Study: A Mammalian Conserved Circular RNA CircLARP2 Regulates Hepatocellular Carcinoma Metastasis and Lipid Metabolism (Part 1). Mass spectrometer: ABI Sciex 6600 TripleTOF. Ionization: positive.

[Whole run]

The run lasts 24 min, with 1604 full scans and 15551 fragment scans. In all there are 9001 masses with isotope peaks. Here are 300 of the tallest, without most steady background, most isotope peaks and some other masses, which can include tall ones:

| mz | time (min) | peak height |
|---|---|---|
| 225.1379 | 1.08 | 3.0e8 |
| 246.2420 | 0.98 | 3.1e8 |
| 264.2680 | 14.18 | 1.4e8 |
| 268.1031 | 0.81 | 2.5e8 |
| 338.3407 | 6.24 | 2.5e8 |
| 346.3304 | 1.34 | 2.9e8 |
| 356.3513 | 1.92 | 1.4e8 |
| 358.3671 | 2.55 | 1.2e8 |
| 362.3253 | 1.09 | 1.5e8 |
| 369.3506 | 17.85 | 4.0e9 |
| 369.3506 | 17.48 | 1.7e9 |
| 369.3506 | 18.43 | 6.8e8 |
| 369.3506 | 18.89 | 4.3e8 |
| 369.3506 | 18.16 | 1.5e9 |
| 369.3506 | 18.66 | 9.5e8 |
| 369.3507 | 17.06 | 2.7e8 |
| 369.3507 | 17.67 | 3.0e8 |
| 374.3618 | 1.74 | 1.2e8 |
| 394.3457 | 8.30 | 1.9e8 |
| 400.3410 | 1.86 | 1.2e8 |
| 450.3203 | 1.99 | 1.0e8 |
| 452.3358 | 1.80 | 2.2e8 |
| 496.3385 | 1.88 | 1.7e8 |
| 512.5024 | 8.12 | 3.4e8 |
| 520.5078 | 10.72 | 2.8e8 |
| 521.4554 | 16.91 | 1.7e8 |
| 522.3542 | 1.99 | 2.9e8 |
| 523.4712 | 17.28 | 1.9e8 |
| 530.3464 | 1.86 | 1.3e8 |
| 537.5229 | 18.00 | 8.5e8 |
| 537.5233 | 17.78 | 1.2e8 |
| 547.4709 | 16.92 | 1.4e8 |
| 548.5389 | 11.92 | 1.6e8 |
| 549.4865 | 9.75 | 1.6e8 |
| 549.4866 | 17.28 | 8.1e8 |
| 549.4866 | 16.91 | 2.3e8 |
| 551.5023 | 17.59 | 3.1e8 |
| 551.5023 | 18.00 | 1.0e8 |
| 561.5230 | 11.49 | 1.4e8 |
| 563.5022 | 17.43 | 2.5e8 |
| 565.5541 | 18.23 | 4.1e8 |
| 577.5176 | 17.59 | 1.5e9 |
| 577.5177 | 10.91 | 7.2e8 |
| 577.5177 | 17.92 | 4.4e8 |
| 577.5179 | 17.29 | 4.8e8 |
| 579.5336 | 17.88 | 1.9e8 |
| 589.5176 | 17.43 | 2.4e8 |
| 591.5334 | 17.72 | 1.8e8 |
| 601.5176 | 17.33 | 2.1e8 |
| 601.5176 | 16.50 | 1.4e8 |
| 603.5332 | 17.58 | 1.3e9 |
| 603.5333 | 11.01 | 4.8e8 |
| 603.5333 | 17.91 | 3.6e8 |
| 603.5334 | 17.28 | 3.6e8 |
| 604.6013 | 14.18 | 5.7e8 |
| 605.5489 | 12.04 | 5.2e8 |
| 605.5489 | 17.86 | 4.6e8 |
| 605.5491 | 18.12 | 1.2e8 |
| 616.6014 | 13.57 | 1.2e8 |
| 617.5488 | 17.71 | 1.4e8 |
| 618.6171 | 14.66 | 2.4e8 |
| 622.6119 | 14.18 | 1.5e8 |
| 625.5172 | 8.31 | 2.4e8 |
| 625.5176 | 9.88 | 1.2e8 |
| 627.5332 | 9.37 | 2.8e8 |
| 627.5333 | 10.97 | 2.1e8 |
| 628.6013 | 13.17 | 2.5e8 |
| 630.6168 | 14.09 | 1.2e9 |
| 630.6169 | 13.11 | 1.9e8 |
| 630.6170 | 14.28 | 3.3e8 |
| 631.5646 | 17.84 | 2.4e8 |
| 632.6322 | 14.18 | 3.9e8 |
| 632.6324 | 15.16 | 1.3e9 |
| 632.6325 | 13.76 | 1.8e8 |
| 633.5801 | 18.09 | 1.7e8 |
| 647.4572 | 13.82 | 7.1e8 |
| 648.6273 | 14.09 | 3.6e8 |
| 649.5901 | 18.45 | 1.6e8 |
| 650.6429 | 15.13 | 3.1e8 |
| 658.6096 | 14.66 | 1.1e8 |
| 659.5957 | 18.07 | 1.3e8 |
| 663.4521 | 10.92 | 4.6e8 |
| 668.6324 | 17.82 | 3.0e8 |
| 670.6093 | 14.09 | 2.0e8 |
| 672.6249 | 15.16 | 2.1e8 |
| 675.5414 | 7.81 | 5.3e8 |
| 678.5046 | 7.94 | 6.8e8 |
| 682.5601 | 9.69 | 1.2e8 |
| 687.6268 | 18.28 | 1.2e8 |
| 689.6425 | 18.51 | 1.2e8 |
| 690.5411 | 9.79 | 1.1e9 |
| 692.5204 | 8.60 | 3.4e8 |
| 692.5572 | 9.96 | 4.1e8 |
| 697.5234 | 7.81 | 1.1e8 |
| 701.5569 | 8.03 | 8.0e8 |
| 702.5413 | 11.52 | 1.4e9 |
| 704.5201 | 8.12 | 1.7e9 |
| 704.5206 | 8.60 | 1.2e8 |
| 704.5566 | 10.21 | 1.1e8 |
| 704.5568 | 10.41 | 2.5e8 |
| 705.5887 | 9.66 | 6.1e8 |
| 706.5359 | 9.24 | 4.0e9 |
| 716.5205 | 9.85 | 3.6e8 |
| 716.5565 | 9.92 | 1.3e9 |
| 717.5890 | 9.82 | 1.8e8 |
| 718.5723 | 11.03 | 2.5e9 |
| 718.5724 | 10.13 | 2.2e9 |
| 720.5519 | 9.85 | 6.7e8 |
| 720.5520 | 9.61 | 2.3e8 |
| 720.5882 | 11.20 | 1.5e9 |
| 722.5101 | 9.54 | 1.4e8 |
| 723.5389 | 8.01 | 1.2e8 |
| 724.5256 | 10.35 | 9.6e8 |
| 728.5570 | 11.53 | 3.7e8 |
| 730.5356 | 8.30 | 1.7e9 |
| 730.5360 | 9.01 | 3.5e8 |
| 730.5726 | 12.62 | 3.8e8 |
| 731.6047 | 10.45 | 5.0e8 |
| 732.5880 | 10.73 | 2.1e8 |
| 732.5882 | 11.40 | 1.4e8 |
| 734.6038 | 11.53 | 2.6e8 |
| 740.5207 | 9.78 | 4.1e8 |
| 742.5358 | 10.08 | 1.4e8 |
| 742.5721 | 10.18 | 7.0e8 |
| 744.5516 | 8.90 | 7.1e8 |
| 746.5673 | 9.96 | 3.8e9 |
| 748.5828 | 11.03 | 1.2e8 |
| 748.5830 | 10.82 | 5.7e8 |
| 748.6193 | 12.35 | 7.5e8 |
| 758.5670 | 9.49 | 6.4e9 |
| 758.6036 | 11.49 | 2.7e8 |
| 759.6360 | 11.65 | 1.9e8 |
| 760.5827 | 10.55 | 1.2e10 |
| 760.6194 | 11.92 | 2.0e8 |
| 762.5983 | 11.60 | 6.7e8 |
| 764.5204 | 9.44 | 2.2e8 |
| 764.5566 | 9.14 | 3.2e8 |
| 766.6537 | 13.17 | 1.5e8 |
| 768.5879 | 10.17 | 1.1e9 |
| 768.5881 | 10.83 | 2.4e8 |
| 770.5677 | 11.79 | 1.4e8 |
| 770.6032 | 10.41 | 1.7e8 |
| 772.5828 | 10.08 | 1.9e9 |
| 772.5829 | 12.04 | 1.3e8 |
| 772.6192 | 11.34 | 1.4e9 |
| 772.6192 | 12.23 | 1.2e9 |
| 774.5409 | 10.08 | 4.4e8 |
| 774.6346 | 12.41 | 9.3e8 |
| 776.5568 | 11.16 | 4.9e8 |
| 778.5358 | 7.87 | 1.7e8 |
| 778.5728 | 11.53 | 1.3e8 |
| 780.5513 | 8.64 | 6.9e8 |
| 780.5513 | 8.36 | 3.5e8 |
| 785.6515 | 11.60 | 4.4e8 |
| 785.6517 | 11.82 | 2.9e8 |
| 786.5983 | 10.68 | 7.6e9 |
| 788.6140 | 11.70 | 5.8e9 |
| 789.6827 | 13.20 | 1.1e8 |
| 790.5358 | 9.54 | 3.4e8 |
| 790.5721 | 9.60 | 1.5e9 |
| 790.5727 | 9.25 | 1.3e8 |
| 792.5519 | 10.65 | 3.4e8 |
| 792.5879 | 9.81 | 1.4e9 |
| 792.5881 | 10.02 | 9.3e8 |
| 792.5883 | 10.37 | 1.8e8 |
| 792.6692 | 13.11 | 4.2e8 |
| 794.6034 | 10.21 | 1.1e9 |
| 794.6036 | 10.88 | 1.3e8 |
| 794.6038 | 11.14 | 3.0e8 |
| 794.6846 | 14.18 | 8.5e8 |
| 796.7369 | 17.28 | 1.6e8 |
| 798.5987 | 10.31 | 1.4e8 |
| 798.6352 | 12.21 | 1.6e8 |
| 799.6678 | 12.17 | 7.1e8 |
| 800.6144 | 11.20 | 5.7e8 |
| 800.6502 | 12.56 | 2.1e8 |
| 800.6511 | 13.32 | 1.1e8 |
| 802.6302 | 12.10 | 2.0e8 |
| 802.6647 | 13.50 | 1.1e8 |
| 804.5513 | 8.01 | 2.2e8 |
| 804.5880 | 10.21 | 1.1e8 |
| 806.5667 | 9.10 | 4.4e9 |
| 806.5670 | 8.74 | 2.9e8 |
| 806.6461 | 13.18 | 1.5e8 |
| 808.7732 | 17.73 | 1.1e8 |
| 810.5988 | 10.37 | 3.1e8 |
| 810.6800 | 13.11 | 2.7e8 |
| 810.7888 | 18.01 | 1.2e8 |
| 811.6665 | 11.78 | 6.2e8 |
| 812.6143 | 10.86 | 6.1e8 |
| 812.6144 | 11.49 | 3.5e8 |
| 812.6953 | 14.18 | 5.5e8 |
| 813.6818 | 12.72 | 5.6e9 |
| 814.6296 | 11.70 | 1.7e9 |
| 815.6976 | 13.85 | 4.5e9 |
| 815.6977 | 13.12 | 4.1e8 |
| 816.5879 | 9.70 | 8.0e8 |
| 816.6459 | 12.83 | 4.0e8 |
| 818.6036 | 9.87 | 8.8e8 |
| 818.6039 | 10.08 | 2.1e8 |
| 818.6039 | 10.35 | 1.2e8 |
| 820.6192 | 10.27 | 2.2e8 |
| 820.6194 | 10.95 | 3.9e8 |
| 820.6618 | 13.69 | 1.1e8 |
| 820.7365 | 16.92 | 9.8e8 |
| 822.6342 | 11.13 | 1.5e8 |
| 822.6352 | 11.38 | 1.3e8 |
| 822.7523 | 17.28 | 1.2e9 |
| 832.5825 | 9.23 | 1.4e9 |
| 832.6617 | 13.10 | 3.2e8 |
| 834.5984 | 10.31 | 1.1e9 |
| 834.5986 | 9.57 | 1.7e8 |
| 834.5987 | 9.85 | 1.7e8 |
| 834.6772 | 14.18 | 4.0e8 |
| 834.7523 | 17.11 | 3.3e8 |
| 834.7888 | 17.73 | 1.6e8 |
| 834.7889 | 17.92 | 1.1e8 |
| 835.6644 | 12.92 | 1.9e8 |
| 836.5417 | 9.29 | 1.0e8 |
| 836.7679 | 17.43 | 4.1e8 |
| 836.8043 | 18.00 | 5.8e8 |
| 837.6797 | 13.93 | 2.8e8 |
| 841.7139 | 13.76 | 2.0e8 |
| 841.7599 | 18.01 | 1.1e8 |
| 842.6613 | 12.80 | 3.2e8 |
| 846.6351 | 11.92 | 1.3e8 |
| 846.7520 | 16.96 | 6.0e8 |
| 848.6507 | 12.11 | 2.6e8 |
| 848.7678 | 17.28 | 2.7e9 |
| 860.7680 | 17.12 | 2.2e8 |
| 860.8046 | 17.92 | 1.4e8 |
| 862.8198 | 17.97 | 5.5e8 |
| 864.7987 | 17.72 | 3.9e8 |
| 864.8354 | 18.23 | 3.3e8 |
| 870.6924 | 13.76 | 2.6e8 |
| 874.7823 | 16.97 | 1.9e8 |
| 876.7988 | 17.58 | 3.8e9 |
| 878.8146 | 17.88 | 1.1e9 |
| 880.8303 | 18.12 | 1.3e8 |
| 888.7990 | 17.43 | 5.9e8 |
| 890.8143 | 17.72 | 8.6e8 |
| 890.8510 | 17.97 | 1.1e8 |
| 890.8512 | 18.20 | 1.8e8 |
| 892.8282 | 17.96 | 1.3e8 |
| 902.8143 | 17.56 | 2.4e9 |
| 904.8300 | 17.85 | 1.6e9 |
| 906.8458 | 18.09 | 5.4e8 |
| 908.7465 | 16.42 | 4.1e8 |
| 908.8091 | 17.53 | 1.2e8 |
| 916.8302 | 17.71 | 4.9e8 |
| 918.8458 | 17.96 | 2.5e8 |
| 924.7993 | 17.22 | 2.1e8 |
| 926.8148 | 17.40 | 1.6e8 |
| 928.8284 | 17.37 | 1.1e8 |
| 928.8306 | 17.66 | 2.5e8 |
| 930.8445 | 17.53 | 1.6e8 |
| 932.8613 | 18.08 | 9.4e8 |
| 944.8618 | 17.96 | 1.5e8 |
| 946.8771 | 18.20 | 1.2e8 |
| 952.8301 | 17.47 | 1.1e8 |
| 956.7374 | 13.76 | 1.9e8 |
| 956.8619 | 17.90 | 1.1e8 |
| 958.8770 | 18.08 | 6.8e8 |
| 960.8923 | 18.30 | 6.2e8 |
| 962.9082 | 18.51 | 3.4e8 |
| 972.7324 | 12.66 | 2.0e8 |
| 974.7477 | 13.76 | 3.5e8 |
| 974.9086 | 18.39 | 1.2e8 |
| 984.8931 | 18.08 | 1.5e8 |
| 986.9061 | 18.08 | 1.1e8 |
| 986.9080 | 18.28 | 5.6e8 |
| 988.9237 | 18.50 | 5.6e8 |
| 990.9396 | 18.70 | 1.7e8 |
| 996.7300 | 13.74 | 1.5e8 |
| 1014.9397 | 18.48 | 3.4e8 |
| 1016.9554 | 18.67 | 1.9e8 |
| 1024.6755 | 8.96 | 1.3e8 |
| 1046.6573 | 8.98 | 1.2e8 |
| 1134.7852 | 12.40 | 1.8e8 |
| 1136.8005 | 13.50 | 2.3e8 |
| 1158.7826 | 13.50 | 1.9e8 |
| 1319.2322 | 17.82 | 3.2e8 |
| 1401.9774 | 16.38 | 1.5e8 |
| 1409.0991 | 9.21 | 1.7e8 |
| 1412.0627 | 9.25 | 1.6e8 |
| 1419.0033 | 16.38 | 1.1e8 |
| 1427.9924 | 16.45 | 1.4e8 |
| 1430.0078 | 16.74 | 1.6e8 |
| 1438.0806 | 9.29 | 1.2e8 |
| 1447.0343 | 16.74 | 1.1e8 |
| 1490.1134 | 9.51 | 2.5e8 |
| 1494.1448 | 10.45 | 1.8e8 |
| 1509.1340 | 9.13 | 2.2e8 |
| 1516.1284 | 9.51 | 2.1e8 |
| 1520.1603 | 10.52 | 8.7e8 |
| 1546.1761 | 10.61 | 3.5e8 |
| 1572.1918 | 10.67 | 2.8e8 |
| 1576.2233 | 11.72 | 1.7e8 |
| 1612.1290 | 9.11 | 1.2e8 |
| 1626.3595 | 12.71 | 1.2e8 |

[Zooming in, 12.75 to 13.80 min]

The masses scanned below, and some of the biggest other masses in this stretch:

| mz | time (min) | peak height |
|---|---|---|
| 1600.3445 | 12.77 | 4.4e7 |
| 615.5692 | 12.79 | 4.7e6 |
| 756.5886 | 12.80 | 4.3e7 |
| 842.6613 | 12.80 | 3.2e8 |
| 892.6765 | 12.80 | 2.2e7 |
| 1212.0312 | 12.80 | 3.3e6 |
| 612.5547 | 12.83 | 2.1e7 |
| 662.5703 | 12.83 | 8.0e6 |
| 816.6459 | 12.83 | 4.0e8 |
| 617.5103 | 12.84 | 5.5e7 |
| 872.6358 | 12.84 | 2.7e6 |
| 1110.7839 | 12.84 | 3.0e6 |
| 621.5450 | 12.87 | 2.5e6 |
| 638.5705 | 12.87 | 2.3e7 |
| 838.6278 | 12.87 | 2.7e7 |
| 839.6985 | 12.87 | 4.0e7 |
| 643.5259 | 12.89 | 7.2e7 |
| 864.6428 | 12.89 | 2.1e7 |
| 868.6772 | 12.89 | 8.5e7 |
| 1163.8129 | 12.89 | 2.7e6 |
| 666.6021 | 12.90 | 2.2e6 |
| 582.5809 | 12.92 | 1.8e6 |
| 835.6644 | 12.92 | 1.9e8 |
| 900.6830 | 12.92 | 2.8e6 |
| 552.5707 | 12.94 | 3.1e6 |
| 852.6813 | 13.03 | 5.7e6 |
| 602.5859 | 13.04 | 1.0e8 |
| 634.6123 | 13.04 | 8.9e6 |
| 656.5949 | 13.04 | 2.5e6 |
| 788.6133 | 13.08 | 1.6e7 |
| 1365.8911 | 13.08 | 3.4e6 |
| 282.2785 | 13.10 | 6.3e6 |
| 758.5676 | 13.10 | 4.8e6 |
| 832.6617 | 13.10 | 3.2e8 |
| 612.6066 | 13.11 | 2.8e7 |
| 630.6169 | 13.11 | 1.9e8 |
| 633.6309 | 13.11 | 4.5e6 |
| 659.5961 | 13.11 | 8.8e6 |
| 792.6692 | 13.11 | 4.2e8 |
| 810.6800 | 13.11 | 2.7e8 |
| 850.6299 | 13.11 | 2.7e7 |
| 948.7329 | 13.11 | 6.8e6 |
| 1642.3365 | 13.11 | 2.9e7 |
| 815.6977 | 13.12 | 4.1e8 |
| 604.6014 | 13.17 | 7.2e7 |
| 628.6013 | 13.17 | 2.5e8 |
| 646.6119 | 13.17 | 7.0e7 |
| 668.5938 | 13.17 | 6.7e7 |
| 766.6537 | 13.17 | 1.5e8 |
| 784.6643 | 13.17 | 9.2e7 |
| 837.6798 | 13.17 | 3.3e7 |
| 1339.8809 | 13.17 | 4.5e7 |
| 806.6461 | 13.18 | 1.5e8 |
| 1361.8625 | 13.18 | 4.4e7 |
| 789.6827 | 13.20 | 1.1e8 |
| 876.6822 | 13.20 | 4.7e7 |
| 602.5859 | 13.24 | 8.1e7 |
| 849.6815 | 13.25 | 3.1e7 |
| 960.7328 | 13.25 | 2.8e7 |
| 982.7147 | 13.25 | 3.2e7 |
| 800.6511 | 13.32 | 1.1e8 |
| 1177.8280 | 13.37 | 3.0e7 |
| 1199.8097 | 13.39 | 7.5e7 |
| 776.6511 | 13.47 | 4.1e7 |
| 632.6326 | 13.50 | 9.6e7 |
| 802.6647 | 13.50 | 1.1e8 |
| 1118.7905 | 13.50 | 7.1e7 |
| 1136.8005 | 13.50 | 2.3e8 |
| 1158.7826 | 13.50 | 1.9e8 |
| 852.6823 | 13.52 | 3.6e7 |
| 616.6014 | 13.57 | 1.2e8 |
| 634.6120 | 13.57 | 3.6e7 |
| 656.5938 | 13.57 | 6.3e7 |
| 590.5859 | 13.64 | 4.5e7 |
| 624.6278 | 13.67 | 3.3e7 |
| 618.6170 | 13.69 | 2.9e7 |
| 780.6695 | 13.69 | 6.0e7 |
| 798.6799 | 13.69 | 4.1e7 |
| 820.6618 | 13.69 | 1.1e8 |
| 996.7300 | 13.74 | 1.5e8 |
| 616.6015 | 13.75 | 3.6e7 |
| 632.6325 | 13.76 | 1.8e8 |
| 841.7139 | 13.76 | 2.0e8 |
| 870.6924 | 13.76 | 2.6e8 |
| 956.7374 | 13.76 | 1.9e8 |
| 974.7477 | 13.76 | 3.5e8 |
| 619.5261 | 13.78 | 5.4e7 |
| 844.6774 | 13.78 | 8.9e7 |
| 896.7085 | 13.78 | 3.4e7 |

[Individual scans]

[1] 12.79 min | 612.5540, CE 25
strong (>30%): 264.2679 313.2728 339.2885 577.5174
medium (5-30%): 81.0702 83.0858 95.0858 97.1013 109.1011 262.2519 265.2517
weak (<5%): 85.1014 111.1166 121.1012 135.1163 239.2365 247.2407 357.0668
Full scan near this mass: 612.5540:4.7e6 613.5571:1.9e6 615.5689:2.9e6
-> The ion is C37H74NO5+. Class: Glycerolipids.
Assigned peaks:
81.0702 C6H9+
83.0858 C6H11+
85.1014 C6H13+
95.0858 C7H11+
97.1013 C7H13+
109.1011 C8H13+
239.2365 C16H31O+
264.2679 C18H34N+
339.2885 C21H39O3+

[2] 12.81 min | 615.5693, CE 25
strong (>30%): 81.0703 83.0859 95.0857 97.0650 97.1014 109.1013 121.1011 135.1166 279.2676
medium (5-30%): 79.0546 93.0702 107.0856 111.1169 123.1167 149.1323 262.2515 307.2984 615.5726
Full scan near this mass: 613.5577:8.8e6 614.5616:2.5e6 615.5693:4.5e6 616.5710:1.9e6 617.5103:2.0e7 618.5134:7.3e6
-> Tentative composition C41H75O3+.
Possible structures for C41H74O3 [M+H]+ (probability):
CCCCCC=CCC=CCCCCCCCCC1(CCCCCCCCC=CCC=CCCCCC)OCC(CCO)O1 0.41
not listed 0.59
Assigned peaks:
79.0546 C6H7+
81.0703 C6H9+
83.0859 C6H11+
93.0702 C7H9+
95.0857 C7H11+
97.0650 C6H9O+
97.1014 C7H13+
107.0856 C8H11+
109.1013 C8H13+
111.1169 C8H15+
121.1011 C9H13+
123.1167 C9H15+
135.1166 C10H15+
149.1323 C11H17+
279.2676 C19H35O+
615.5726 C41H75O3+ precursor

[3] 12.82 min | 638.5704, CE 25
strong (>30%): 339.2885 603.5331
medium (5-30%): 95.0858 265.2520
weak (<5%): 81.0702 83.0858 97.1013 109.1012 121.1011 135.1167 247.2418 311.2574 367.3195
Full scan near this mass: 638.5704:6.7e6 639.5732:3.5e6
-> diacylglycerol; DG 18:1_18:1; C39H72O5; [M+NH4]+. Chain lengths come from the fragments; sn-positions and double-bond positions are open.
Assigned peaks:
95.0858 C7H11+
265.2520 C18H33O+
603.5331 C39H71O4+

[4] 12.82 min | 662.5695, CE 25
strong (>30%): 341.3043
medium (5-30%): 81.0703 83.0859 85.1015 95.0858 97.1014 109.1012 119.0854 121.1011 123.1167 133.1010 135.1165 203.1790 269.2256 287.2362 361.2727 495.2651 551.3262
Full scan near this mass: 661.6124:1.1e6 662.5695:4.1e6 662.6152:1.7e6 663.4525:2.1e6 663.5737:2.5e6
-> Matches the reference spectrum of DG 18:0_20:4: C41H72O5, ion [M+NH4]+. Compound class: diacylglycerol.
Assigned peaks:
95.0858 C7H11+
97.1014 C7H13+
109.1012 C8H13+
119.0854 C9H11+
121.1011 C9H13+
123.1167 C9H15+
133.1010 C10H13+
135.1165 C10H15+
203.1790 C15H23+
269.2256 C20H29+
287.2362 C20H31O+
341.3043 C21H41O3+

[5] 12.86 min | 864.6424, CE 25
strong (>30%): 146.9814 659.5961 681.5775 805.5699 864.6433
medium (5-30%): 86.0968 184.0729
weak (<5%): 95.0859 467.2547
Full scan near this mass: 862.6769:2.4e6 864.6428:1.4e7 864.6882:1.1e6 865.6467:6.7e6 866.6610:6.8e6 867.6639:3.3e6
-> Tentative composition C48H92NNaO8P+. Class: Glycerophospholipids.
Assigned peaks:
86.0968 C5H12N+
146.9814 C2H5NaO4P+
805.5699 C45H83NaO8P+
864.6433 C48H92NNaO8P+ precursor

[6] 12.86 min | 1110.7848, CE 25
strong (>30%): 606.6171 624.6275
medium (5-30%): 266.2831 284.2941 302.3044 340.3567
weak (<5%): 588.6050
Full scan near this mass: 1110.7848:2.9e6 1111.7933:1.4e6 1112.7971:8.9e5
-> The ion is C58H112NO18+. Much of the strong signal is not assigned to this ion.

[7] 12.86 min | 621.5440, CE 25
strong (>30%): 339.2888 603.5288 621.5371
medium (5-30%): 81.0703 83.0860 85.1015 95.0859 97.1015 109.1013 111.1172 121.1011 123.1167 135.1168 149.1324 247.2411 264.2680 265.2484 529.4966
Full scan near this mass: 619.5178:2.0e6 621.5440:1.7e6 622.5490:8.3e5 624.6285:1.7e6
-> Comes out with scan 3, and the two masses fit one molecule, C39H72O5, as [M+NH4]+ there and [M+H]+ here. From this scan alone: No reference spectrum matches. No formula scored well. By mass alone: 149.1324 C11H17+, 135.1168 C10H15+, 123.1167 C9H15+, 121.1011 C9H13+, 111.1172 C8H15+, 109.1013 C8H13+, 97.1015 C7H13+, 95.0859 C7H11+, 85.1015 C6H13+, 83.0860 C6H11+, 81.0703 C6H9+.

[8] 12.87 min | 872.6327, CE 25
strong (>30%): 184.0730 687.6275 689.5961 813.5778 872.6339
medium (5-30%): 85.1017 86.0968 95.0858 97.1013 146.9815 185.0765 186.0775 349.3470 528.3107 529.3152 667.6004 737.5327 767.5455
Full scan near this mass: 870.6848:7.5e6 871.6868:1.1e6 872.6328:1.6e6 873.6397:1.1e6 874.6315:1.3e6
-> Likely formula C48H90NO10P ([M+H]+, ion C48H91NO10P+). Class: Glycerophospholipids.
Assigned peaks:
85.1017 C6H13+
86.0968 C5H12N+
95.0858 C7H11+
97.1013 C7H13+
184.0730 C5H15NO4P+
349.3470 C24H45O+
529.3152 C24H50O10P+
687.6275 C45H83O4+
689.5961 C43H79NO5+•
737.5327 C39H78O10P+
872.6339 C48H91NO10P+ precursor

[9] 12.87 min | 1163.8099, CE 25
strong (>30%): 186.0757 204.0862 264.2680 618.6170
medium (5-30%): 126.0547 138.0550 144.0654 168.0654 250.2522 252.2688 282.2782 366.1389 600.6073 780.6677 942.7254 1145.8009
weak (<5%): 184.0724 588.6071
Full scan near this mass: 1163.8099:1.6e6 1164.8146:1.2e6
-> [M+H]+ of C61H114N2O18; a weak lead is GA2 d18:1/23:0, CCCCCCCCCCCCCC=CC(O)C(COC1OC(CO)C(OC2OC(CO)C(OC3OC(CO)C(O)C(O)C3NC(C)=O)C(O)C2O)C(O)C1O)NC(=O)CCCCCCCCCCCCCCCCCCCCCC or something close to it. Class: Sphingolipids.
Possible structures for C61H114N2O18 [M+H]+ (probability):
GA2 d18:1/23:0, CCCCCCCCCCCCCC=CC(O)C(COC1OC(CO)C(OC2OC(CO)C(OC3OC(CO)C(O)C(O)C3NC(C)=O)C(O)C2O)C(O)C1O)NC(=O)CCCCCCCCCCCCCCCCCCCCCC 0.36
not listed 0.64
Assigned peaks:
126.0547 C6H8NO2+
138.0550 C7H8NO2+
144.0654 C6H10NO3+
168.0654 C8H10NO3+
186.0757 C8H12NO4+
204.0862 C8H14NO5+
250.2522 C17H32N+
252.2688 C17H34N+
264.2680 C18H34N+
366.1389 C14H24NO10+
942.7254 C53H100NO12+
1145.8009 C61H113N2O17+

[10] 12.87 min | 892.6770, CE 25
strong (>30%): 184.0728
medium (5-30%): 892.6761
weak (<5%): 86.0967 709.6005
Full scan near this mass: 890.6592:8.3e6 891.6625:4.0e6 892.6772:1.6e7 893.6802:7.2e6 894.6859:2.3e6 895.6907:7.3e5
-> Level 3: PC 44:5 | C52H94NO8P | [M+H]+.
Assigned peaks:
184.0728 C5H15NO4P+
892.6761 C52H95NO8P+ precursor

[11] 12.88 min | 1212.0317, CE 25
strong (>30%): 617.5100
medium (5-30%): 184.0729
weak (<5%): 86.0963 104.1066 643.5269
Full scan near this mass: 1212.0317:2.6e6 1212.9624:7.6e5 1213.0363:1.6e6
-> Appears at about the same time as scan 1, and the two masses fit one molecule, C37H70O5, as [M+NH4]+ there and [2M+Na]+ here. So this ion is probably C74H140NaO10+.

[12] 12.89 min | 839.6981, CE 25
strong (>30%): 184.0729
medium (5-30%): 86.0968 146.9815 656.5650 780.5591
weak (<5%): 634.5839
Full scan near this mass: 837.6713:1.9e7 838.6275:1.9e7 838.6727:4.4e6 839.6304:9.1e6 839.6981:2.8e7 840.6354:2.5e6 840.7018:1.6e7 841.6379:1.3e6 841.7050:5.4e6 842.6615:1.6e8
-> Likely formula C49H95N2O6P ([M+H]+, ion C49H96N2O6P+).
Assigned peaks:
86.0968 C5H12N+
184.0729 C5H15NO4P+

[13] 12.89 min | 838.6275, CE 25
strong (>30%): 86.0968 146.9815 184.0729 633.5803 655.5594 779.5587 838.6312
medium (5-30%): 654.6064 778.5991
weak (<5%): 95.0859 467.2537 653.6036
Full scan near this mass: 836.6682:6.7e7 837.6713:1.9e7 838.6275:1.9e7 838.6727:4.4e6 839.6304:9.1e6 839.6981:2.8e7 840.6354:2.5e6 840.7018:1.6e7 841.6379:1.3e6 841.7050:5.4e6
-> [M+Na]+ of PC 38:1, C46H90NO8P. This ion alone may not settle the call.
Assigned peaks:
86.0968 C5H12N+
146.9815 C2H5NaO4P+
779.5587 C43H81NaO8P+
838.6312 C46H90NNaO8P+ precursor

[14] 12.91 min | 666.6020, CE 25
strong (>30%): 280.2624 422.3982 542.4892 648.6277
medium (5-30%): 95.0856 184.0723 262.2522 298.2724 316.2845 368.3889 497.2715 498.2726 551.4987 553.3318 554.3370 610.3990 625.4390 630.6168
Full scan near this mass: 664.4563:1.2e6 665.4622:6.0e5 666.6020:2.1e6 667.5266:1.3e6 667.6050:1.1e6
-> Tentative composition C41H80NO5+. The call may need more than this one scan.

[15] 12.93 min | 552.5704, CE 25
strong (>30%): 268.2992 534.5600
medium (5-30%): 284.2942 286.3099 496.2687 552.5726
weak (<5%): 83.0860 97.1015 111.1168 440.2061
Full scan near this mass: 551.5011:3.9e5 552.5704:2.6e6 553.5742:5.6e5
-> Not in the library, but it fragments like Cer 38:0;O2 offset by -44.0262 = -C2H4O. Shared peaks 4, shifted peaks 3. Ion C36H74NO2+, neutral C36H73NO2. The link is tentative.
Assigned peaks:
97.1015 C7H13+
111.1168 C8H15+
268.2992 C18H38N+
284.2942 C18H38NO+
286.3099 C18H40NO+
534.5600 C36H72NO+
552.5726 C36H74NO2+ precursor

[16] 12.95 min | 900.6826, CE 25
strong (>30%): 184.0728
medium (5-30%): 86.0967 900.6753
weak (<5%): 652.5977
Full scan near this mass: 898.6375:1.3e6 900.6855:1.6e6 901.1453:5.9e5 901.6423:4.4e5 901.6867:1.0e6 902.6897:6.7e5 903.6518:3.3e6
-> The ion is C54H95NO7P+.
Assigned peaks:
86.0967 C5H12N+
184.0728 C5H15NO4P+
900.6753 C54H95NO7P+ precursor

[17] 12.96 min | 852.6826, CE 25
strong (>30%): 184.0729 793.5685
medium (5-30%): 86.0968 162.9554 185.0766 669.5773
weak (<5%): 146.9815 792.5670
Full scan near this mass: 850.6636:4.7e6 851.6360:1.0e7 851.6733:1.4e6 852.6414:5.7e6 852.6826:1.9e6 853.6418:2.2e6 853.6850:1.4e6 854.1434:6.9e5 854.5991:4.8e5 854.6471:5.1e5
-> Likely formula C50H94NO7P ([M+H]+, ion C50H95NO7P+). Class: Glycerophospholipids.
Assigned peaks:
86.0968 C5H12N+
184.0729 C5H15NO4P+

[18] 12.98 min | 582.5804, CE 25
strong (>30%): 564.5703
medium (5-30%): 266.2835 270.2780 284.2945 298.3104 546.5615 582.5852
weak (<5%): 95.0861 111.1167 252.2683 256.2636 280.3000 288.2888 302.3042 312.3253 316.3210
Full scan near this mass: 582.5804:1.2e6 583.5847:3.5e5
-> Tentatively the lipid Cer 37:0;O2 (C37H75NO3, [M+H]+).
Assigned peaks:
252.2683 C17H34N+
266.2835 C18H36N+
284.2945 C18H38NO+
298.3104 C19H40NO+
312.3253 C20H42NO+
546.5615 C37H72NO+
564.5703 C37H74NO2+
582.5852 C37H76NO3+ precursor

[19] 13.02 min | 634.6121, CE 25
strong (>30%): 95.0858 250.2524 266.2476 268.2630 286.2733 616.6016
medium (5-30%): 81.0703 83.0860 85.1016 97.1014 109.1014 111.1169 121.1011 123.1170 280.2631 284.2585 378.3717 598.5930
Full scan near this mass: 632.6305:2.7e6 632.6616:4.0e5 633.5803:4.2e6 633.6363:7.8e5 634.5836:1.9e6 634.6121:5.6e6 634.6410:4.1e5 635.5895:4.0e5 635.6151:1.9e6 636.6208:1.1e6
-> [M+H]+ of Cer 41:2;O2, C41H79NO3.
Assigned peaks:
81.0703 C6H9+
83.0860 C6H11+
85.1016 C6H13+
95.0858 C7H11+
97.1014 C7H13+
109.1014 C8H13+
111.1169 C8H15+
121.1011 C9H13+
123.1170 C9H15+
250.2524 C17H32N+
266.2476 C17H32NO+
268.2630 C17H34NO+
280.2631 C18H34NO+
284.2585 C17H34NO2+
286.2733 C17H36NO2+
598.5930 C41H76NO+
616.6016 C41H78NO2+

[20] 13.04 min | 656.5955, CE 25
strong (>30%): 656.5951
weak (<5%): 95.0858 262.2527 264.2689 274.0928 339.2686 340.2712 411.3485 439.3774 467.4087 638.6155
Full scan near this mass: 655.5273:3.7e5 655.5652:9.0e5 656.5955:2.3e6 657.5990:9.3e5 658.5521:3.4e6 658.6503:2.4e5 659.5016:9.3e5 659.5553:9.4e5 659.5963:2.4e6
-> Elutes with scan 19, and together they fit one molecule, C41H79NO3, as [M+H]+ there and [M+Na]+ here. Likely the lipid Cer 41:2;O2 (C41H79NO3, [M+Na]+). This ion alone may not settle the call.
Assigned peaks:
95.0858 C7H11+
262.2527 C18H32N+
264.2689 C18H34N+
656.5951 C41H79NNaO3+ precursor

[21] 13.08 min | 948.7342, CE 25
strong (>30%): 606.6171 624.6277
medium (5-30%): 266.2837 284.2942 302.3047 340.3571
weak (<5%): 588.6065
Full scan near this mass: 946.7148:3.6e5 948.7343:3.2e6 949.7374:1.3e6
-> Tentatively the lipid Hex2Cer 40:0;O2 (C52H101NO13, [M+H]+).
Assigned peaks:
266.2837 C18H36N+
284.2942 C18H38NO+
302.3047 C18H40NO2+
340.3571 C22H46NO+
588.6065 C40H78NO+
606.6171 C40H80NO2+
624.6277 C40H82NO3+

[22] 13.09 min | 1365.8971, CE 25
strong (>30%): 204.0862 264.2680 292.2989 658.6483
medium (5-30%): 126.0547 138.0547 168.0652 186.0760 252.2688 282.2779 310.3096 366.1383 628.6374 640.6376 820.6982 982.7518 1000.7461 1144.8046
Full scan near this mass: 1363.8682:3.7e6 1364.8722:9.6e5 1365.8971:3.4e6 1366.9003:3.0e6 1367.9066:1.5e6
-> Tentative composition C70H129N2O23+.
Possible structures for C70H128N2O23 [M+H]+ (probability):
Gb4Cer d18:1/26:1, CCCCCCCCC=CCCCCCCCCCCCCCCCC(=O)NC(COC1OC(CO)C(OC2OC(CO)C(OC3OC(CO)C(O)C(OC4OC(CO)C(O)C(O)C4NC(C)=O)C3O)C(O)C2O)C(O)C1O)C(O)C=CCCCCCCCCCCCCC 0.15
iGb4Cer d18:1/26:1, CCCCCCCCC=CCCCCCCCCCCCCCCCC(=O)NC(COC1OC(CO)C(OC2OC(CO)C(O)C(OC3OC(CO)C(O)C(OC4OC(CO)C(O)C(O)C4NC(C)=O)C3O)C2O)C(O)C1O)C(O)C=CCCCCCCCCCCCCC 0.06
GA1 d18:1/26:1, CCCCCCCCC=CCCCCCCCCCCCCCCCC(=O)NC(COC1OC(CO)C(OC2OC(CO)C(OC3OC(CO)C(O)C(OC4OC(CO)C(O)C(O)C4O)C3NC(C)=O)C(O)C2O)C(O)C1O)C(O)C=CCCCCCCCCCCCCC 0.05
CCCCCCCCC=CCCCCCCCCCCCCCCCC(=O)NC(COC1OC(CO)C(OC2OC(COC3OC(CO)C(O)C(O)C3NC(C)=O)C(O)C(OC3OC(CO)C(O)C(O)C3O)C2O)C(O)C1O)C(O)C=CCCCCCCCCCCCCC 0.03
not listed 0.71
Assigned peaks:
126.0547 C6H8NO2+
138.0547 C7H8NO2+
168.0652 C8H10NO3+
186.0760 C8H12NO4+
204.0862 C8H14NO5+
252.2688 C17H34N+
264.2680 C18H34N+

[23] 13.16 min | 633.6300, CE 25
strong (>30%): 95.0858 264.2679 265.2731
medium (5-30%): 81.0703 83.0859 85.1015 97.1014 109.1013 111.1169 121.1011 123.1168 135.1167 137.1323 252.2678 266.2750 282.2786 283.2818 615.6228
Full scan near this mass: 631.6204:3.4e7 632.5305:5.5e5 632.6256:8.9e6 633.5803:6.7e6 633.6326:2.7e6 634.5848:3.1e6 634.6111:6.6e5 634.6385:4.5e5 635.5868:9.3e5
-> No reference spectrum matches. No formula scored well. By mass alone: 137.1323 C10H17+, 135.1167 C10H15+, 123.1168 C9H15+, 121.1011 C9H13+, 111.1169 C8H15+, 109.1013 C8H13+, 97.1014 C7H13+, 95.0858 C7H11+, 85.1015 C6H13+, 83.0859 C6H11+, 81.0703 C6H9+. The spectrum may be mixed.

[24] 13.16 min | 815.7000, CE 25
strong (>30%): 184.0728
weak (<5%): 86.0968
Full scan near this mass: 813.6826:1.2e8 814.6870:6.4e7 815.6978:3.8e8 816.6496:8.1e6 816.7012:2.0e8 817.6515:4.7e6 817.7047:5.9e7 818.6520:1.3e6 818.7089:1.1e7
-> Likely formula C47H95N2O6P ([M+H]+, ion C47H96N2O6P+).
Assigned peaks:
184.0728 C5H15NO4P+

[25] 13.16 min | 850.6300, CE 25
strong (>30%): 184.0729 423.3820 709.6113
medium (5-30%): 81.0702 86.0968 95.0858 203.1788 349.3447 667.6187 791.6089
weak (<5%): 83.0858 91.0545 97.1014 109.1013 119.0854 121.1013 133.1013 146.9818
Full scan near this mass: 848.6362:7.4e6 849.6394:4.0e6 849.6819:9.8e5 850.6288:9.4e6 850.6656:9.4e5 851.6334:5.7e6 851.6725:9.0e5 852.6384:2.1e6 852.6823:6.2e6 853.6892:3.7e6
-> The ion is C49H89NO8P+.

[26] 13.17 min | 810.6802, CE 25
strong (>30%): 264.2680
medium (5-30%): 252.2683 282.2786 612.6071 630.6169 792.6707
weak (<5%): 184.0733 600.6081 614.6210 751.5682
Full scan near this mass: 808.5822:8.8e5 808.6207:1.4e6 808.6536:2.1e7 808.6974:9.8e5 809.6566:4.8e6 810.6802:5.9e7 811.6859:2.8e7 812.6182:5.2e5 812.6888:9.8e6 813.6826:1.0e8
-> HexCer 18:1;O2/24:1, C48H91NO8, [M+H]+; hexosylceramide by its class-specific fragments.
Assigned peaks:
252.2683 C17H34N+
264.2680 C18H34N+
282.2786 C18H36NO+
612.6071 C42H78NO+
630.6169 C42H80NO2+
792.6707 C48H90NO7+

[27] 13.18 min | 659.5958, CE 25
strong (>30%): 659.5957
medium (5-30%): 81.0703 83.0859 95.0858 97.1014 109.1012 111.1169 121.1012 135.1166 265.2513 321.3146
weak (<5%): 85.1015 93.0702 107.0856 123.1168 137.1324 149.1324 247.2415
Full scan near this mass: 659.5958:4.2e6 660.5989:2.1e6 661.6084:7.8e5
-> The ion is C43H79O4+. Class: Glycerolipids.
Assigned peaks:
81.0703 C6H9+
83.0859 C6H11+
85.1015 C6H13+
93.0702 C7H9+
95.0858 C7H11+
97.1014 C7H13+
107.0856 C8H11+
109.1012 C8H13+
111.1169 C8H15+
121.1012 C9H13+
123.1168 C9H15+
135.1166 C10H15+
137.1324 C10H17+
149.1324 C11H17+
247.2415 C18H31+
321.3146 C22H41O+
659.5957 C43H79O4+ precursor

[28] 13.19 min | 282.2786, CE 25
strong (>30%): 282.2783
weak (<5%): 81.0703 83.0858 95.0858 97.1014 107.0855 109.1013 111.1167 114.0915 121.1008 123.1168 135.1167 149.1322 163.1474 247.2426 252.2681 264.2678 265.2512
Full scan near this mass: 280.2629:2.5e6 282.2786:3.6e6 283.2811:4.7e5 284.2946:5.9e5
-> The ion is C18H36NO+.
Assigned peaks:
81.0703 C6H9+
83.0858 C6H11+
95.0858 C7H11+
97.1014 C7H13+
107.0855 C8H11+
109.1013 C8H13+
111.1167 C8H15+
114.0915 C6H12NO+
121.1008 C9H13+
123.1168 C9H15+
135.1167 C10H15+
149.1322 C11H17+
247.2426 C18H31+
252.2681 C17H34N+
264.2678 C18H34N+
282.2783 C18H36NO+ precursor

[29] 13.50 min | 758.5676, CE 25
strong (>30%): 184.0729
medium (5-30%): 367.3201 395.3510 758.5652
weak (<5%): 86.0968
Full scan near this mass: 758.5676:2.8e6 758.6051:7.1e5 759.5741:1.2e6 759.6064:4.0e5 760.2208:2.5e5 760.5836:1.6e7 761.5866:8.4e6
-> PC 34:2, C42H80NO8P, [M+H]+; phosphatidylcholine by its class-specific fragments.
Assigned peaks:
184.0729 C5H15NO4P+
367.3201 C23H43O3+
395.3510 C25H47O3+
758.5652 C42H81NO8P+ precursor

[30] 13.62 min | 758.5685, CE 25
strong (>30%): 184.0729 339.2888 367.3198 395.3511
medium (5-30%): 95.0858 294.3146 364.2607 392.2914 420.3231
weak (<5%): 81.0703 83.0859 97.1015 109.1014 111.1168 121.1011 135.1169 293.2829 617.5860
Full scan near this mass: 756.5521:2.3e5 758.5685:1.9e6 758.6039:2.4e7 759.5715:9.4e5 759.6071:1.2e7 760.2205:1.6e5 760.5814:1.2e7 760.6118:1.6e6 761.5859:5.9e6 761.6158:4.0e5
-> Tentative composition C42H81NO8P+.
Assigned peaks:
81.0703 C6H9+
83.0859 C6H11+
95.0858 C7H11+
97.1015 C7H13+
109.1014 C8H13+
184.0729 C5H15NO4P+
339.2888 C21H39O3+
364.2607 C18H39NO4P+
367.3198 C23H43O3+
392.2914 C24H40O4+•
395.3511 C25H47O3+
420.3231 C22H47NO4P+

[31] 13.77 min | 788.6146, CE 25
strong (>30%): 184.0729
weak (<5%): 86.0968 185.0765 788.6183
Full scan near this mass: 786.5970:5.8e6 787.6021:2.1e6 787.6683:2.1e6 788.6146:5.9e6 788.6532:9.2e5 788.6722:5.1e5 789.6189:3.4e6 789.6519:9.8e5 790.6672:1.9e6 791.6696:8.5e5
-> [M+H]+ of PC 36:1, C44H86NO8P (rule-based lipid annotation).
Assigned peaks:
184.0729 C5H15NO4P+
788.6183 C44H87NO8P+ precursor

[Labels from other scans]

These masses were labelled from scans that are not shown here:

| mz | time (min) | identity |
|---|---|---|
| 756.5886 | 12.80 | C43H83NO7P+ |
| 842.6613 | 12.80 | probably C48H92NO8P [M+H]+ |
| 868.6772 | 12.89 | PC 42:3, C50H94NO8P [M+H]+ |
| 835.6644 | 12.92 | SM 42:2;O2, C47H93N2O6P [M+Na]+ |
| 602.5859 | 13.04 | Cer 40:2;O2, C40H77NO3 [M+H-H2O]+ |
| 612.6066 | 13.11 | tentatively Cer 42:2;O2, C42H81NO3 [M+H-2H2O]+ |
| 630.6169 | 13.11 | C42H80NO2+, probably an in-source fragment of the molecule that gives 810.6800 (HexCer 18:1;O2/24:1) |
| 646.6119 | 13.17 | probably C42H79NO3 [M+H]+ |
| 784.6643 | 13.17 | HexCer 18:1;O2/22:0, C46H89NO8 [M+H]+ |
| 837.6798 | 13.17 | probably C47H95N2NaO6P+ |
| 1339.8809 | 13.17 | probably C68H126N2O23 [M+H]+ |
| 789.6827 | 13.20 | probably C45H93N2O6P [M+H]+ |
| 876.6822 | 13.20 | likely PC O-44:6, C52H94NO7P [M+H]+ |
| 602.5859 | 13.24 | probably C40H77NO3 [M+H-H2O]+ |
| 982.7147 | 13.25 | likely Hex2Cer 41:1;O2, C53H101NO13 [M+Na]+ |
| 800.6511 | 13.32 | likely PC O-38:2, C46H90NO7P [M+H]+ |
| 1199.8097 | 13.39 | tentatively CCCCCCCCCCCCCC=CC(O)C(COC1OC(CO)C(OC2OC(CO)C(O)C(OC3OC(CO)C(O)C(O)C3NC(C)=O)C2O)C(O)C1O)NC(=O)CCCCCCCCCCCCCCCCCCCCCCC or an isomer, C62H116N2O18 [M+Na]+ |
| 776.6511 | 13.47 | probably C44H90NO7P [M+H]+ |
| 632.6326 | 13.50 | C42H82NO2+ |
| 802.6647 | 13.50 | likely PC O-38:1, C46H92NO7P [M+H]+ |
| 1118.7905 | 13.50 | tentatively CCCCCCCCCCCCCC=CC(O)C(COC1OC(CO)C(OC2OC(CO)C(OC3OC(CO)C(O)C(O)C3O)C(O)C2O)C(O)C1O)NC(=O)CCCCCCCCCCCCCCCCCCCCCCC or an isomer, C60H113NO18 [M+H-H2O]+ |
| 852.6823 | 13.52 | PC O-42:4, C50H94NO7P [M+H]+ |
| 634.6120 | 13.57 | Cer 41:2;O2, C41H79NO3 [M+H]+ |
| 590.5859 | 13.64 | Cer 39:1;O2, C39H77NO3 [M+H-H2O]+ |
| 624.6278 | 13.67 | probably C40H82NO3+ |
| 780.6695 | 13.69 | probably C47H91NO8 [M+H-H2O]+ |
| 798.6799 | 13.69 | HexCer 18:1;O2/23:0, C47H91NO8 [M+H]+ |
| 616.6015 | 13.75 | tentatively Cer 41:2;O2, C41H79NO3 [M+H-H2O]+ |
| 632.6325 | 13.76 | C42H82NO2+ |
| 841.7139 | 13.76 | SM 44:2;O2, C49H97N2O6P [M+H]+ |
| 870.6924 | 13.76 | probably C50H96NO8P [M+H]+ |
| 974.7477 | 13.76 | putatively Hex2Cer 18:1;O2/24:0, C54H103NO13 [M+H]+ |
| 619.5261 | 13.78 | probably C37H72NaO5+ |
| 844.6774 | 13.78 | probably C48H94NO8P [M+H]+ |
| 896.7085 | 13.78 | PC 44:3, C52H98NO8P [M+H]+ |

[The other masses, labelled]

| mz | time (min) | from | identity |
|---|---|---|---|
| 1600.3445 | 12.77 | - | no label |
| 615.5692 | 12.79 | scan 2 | tentatively C41H75O3+ |
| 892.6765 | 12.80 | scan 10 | PC 44:5, C52H94NO8P [M+H]+ |
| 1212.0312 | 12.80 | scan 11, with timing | probably [2M+Na]+ of the molecule that gives 612.5547 (C37H70O5) |
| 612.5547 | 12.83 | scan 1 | C37H74NO5+, which with 617.5103 and 1212.0312 fits [M+NH4]+ of C37H70O5 |
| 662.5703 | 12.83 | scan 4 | putatively DG 18:0_20:4, C41H72O5 [M+NH4]+ |
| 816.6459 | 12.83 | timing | probably [M+H]+ of the molecule that gives 838.6278 (likely PC 38:1) |
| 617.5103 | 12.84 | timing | probably [M+Na]+ of the molecule that gives 612.5547 (C37H70O5) |
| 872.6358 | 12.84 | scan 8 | probably C48H90NO10P [M+H]+ |
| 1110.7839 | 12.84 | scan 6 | probably C58H112NO18+ (the spectrum may be mixed) |
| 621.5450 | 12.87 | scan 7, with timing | probably [M+H]+ of the molecule that gives 638.5705 (DG 18:1_18:1) |
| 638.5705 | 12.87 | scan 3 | DG 18:1_18:1, C39H72O5 [M+NH4]+ |
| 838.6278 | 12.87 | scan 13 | likely PC 38:1, C46H90NO8P [M+Na]+ |
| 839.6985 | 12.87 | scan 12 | probably C49H95N2O6P [M+H]+ |
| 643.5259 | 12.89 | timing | probably [M+Na]+ of the molecule that gives 638.5705 (DG 18:1_18:1) |
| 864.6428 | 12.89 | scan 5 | tentatively C48H92NNaO8P+ |
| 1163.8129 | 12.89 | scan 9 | tentatively GA2 d18:1/23:0 or an isomer, C61H114N2O18 [M+H]+ |
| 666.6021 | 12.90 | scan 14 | tentatively C41H80NO5+ |
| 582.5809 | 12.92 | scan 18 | tentatively Cer 37:0;O2, C37H75NO3 [M+H]+ |
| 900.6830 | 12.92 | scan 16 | C54H95NO7P+ |
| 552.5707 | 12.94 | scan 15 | C36H74NO2+ |
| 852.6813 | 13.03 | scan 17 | probably C50H94NO7P [M+H]+ |
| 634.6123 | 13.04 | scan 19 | Cer 41:2;O2, C41H79NO3 [M+H]+ |
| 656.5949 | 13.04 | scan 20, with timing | probably [M+Na]+ of the molecule that gives 634.6123 (Cer 41:2;O2) |
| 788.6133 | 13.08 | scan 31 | PC 36:1, C44H86NO8P [M+H]+ |
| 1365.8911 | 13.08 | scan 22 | tentatively C70H129N2O23+ |
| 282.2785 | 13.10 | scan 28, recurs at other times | C18H36NO+ (perhaps background, or a peak's tail) |
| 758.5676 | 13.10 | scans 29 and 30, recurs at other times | PC 34:2, C42H80NO8P [M+H]+ (perhaps background, or a peak's tail) |
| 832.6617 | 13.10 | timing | probably [M+Na]+ of the molecule that gives 810.6800 (HexCer 18:1;O2/24:1) |
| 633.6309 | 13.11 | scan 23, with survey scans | probably an isotope peak of 630.6169 |
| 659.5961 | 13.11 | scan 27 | C43H79O4+ |
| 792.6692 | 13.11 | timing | probably [M+H-H2O]+ of the molecule that gives 810.6800 (HexCer 18:1;O2/24:1) |
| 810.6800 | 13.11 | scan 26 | HexCer 18:1;O2/24:1, C48H91NO8 [M+H]+ |
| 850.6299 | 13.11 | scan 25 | probably C49H89NO8P+ |
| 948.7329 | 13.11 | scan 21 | tentatively Hex2Cer 40:0;O2, C52H101NO13 [M+H]+ |
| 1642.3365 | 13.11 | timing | probably [2M+Na]+ of the molecule that gives 810.6800 (HexCer 18:1;O2/24:1) |
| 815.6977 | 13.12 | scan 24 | probably C47H95N2O6P [M+H]+ |
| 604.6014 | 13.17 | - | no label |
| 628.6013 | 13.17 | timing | probably [M+H-H2O]+ of the molecule that gives 646.6119 (C42H79NO3) |
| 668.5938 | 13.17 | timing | probably [M+Na]+ of the molecule that gives 646.6119 (C42H79NO3) |
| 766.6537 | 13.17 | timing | probably [M+H-H2O]+ of the molecule that gives 784.6643 (HexCer 18:1;O2/22:0) |
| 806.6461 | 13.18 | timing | probably [M+Na]+ of the molecule that gives 784.6643 (HexCer 18:1;O2/22:0) |
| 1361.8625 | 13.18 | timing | probably [M+Na]+ of the molecule that gives 1339.8809 (C68H126N2O23) |
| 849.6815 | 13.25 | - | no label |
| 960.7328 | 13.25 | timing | probably [M+H]+ of the molecule that gives 982.7147 (likely Hex2Cer 41:1;O2) |
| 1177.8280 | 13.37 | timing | probably [M+H]+ of the molecule that gives 1199.8097 (C62H116N2O18) |
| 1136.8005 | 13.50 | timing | probably [M+H]+ of the molecule that gives 1118.7905 (C60H113NO18) |
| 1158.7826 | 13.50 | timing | probably [M+Na]+ of the molecule that gives 1118.7905 (C60H113NO18) |
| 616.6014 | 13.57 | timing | probably [M+H-H2O]+ of the molecule that gives 634.6120 (Cer 41:2;O2) |
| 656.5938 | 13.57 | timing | probably [M+Na]+ of the molecule that gives 634.6120 (Cer 41:2;O2) |
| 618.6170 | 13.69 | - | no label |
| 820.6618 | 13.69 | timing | probably [M+Na]+ of the molecule that gives 798.6799 (HexCer 18:1;O2/23:0) |
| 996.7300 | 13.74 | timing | probably [M+Na]+ of the molecule that gives 974.7477 (putatively Hex2Cer 18:1;O2/24:0) |
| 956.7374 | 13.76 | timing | probably [M+H-H2O]+ of the molecule that gives 974.7477 (putatively Hex2Cer 18:1;O2/24:0) |

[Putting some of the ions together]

- At 12.83 min, 3 masses probably come from one molecule, C37H70O5: 612.5547 [M+NH4]+, 617.5103 [M+Na]+ and 1212.0312 [2M+Na]+.
- At 12.87 min, 2 masses probably come from one molecule, likely PC 38:1 (C46H90NO8P): 838.6278 [M+Na]+ and 816.6459 [M+H]+.
- At 12.87 min, 3 masses probably come from one molecule, DG 18:1_18:1 (C39H72O5): 638.5705 [M+NH4]+, 621.5450 [M+H]+ and 643.5259 [M+Na]+.
- At 13.04 min, 2 masses probably come from one molecule, Cer 41:2;O2 (C41H79NO3): 634.6123 [M+H]+ and 656.5949 [M+Na]+.
- At 13.11 min, 5 masses probably come from one molecule, HexCer 18:1;O2/24:1 (C48H91NO8): 810.6800 [M+H]+, 832.6617 [M+Na]+, 792.6692 [M+H-H2O]+, 1642.3365 [2M+Na]+ and 630.6169 fragment.
- At 13.17 min, 3 masses probably come from one molecule, HexCer 18:1;O2/22:0 (C46H89NO8): 784.6643 [M+H]+, 806.6461 [M+Na]+ and 766.6537 [M+H-H2O]+.
- At 13.17 min, 3 masses probably come from one molecule, C42H79NO3: 646.6119 [M+H]+, 668.5938 [M+Na]+ and 628.6013 [M+H-H2O]+.
- At 13.17 min, 2 masses probably come from one molecule, C68H126N2O23: 1339.8809 [M+H]+ and 1361.8625 [M+Na]+.
- At 13.25 min, 2 masses probably come from one molecule, likely Hex2Cer 41:1;O2 (C53H101NO13): 982.7147 [M+Na]+ and 960.7328 [M+H]+.
- At 13.39 min, 2 masses probably come from one molecule, tentatively CCCCCCCCCCCCCC=CC(O)C(COC1OC(CO)C(OC2OC(CO)C(O)C(OC3OC(CO)C(O)C(O)C3NC(C)=O)C2O)C(O)C1O)NC(=O)CCCCCCCCCCCCCCCCCCCCCCC or an isomer (C62H116N2O18): 1199.8097 [M+Na]+ and 1177.8280 [M+H]+.
- At 13.50 min, 3 masses probably come from one molecule, tentatively CCCCCCCCCCCCCC=CC(O)C(COC1OC(CO)C(OC2OC(CO)C(OC3OC(CO)C(O)C(O)C3O)C(O)C2O)C(O)C1O)NC(=O)CCCCCCCCCCCCCCCCCCCCCCC or an isomer (C60H113NO18): 1118.7905 [M+H-H2O]+, 1136.8005 [M+H]+ and 1158.7826 [M+Na]+.
- At 13.57 min, 3 masses probably come from one molecule, Cer 41:2;O2 (C41H79NO3): 634.6120 [M+H]+, 656.5938 [M+Na]+ and 616.6014 [M+H-H2O]+.
- At 13.69 min, 2 masses probably come from one molecule, HexCer 18:1;O2/23:0 (C47H91NO8): 798.6799 [M+H]+ and 820.6618 [M+Na]+.
- At 13.76 min, 3 masses probably come from one molecule, putatively Hex2Cer 18:1;O2/24:0 (C54H103NO13): 974.7477 [M+H]+, 996.7300 [M+Na]+ and 956.7374 [M+H-H2O]+.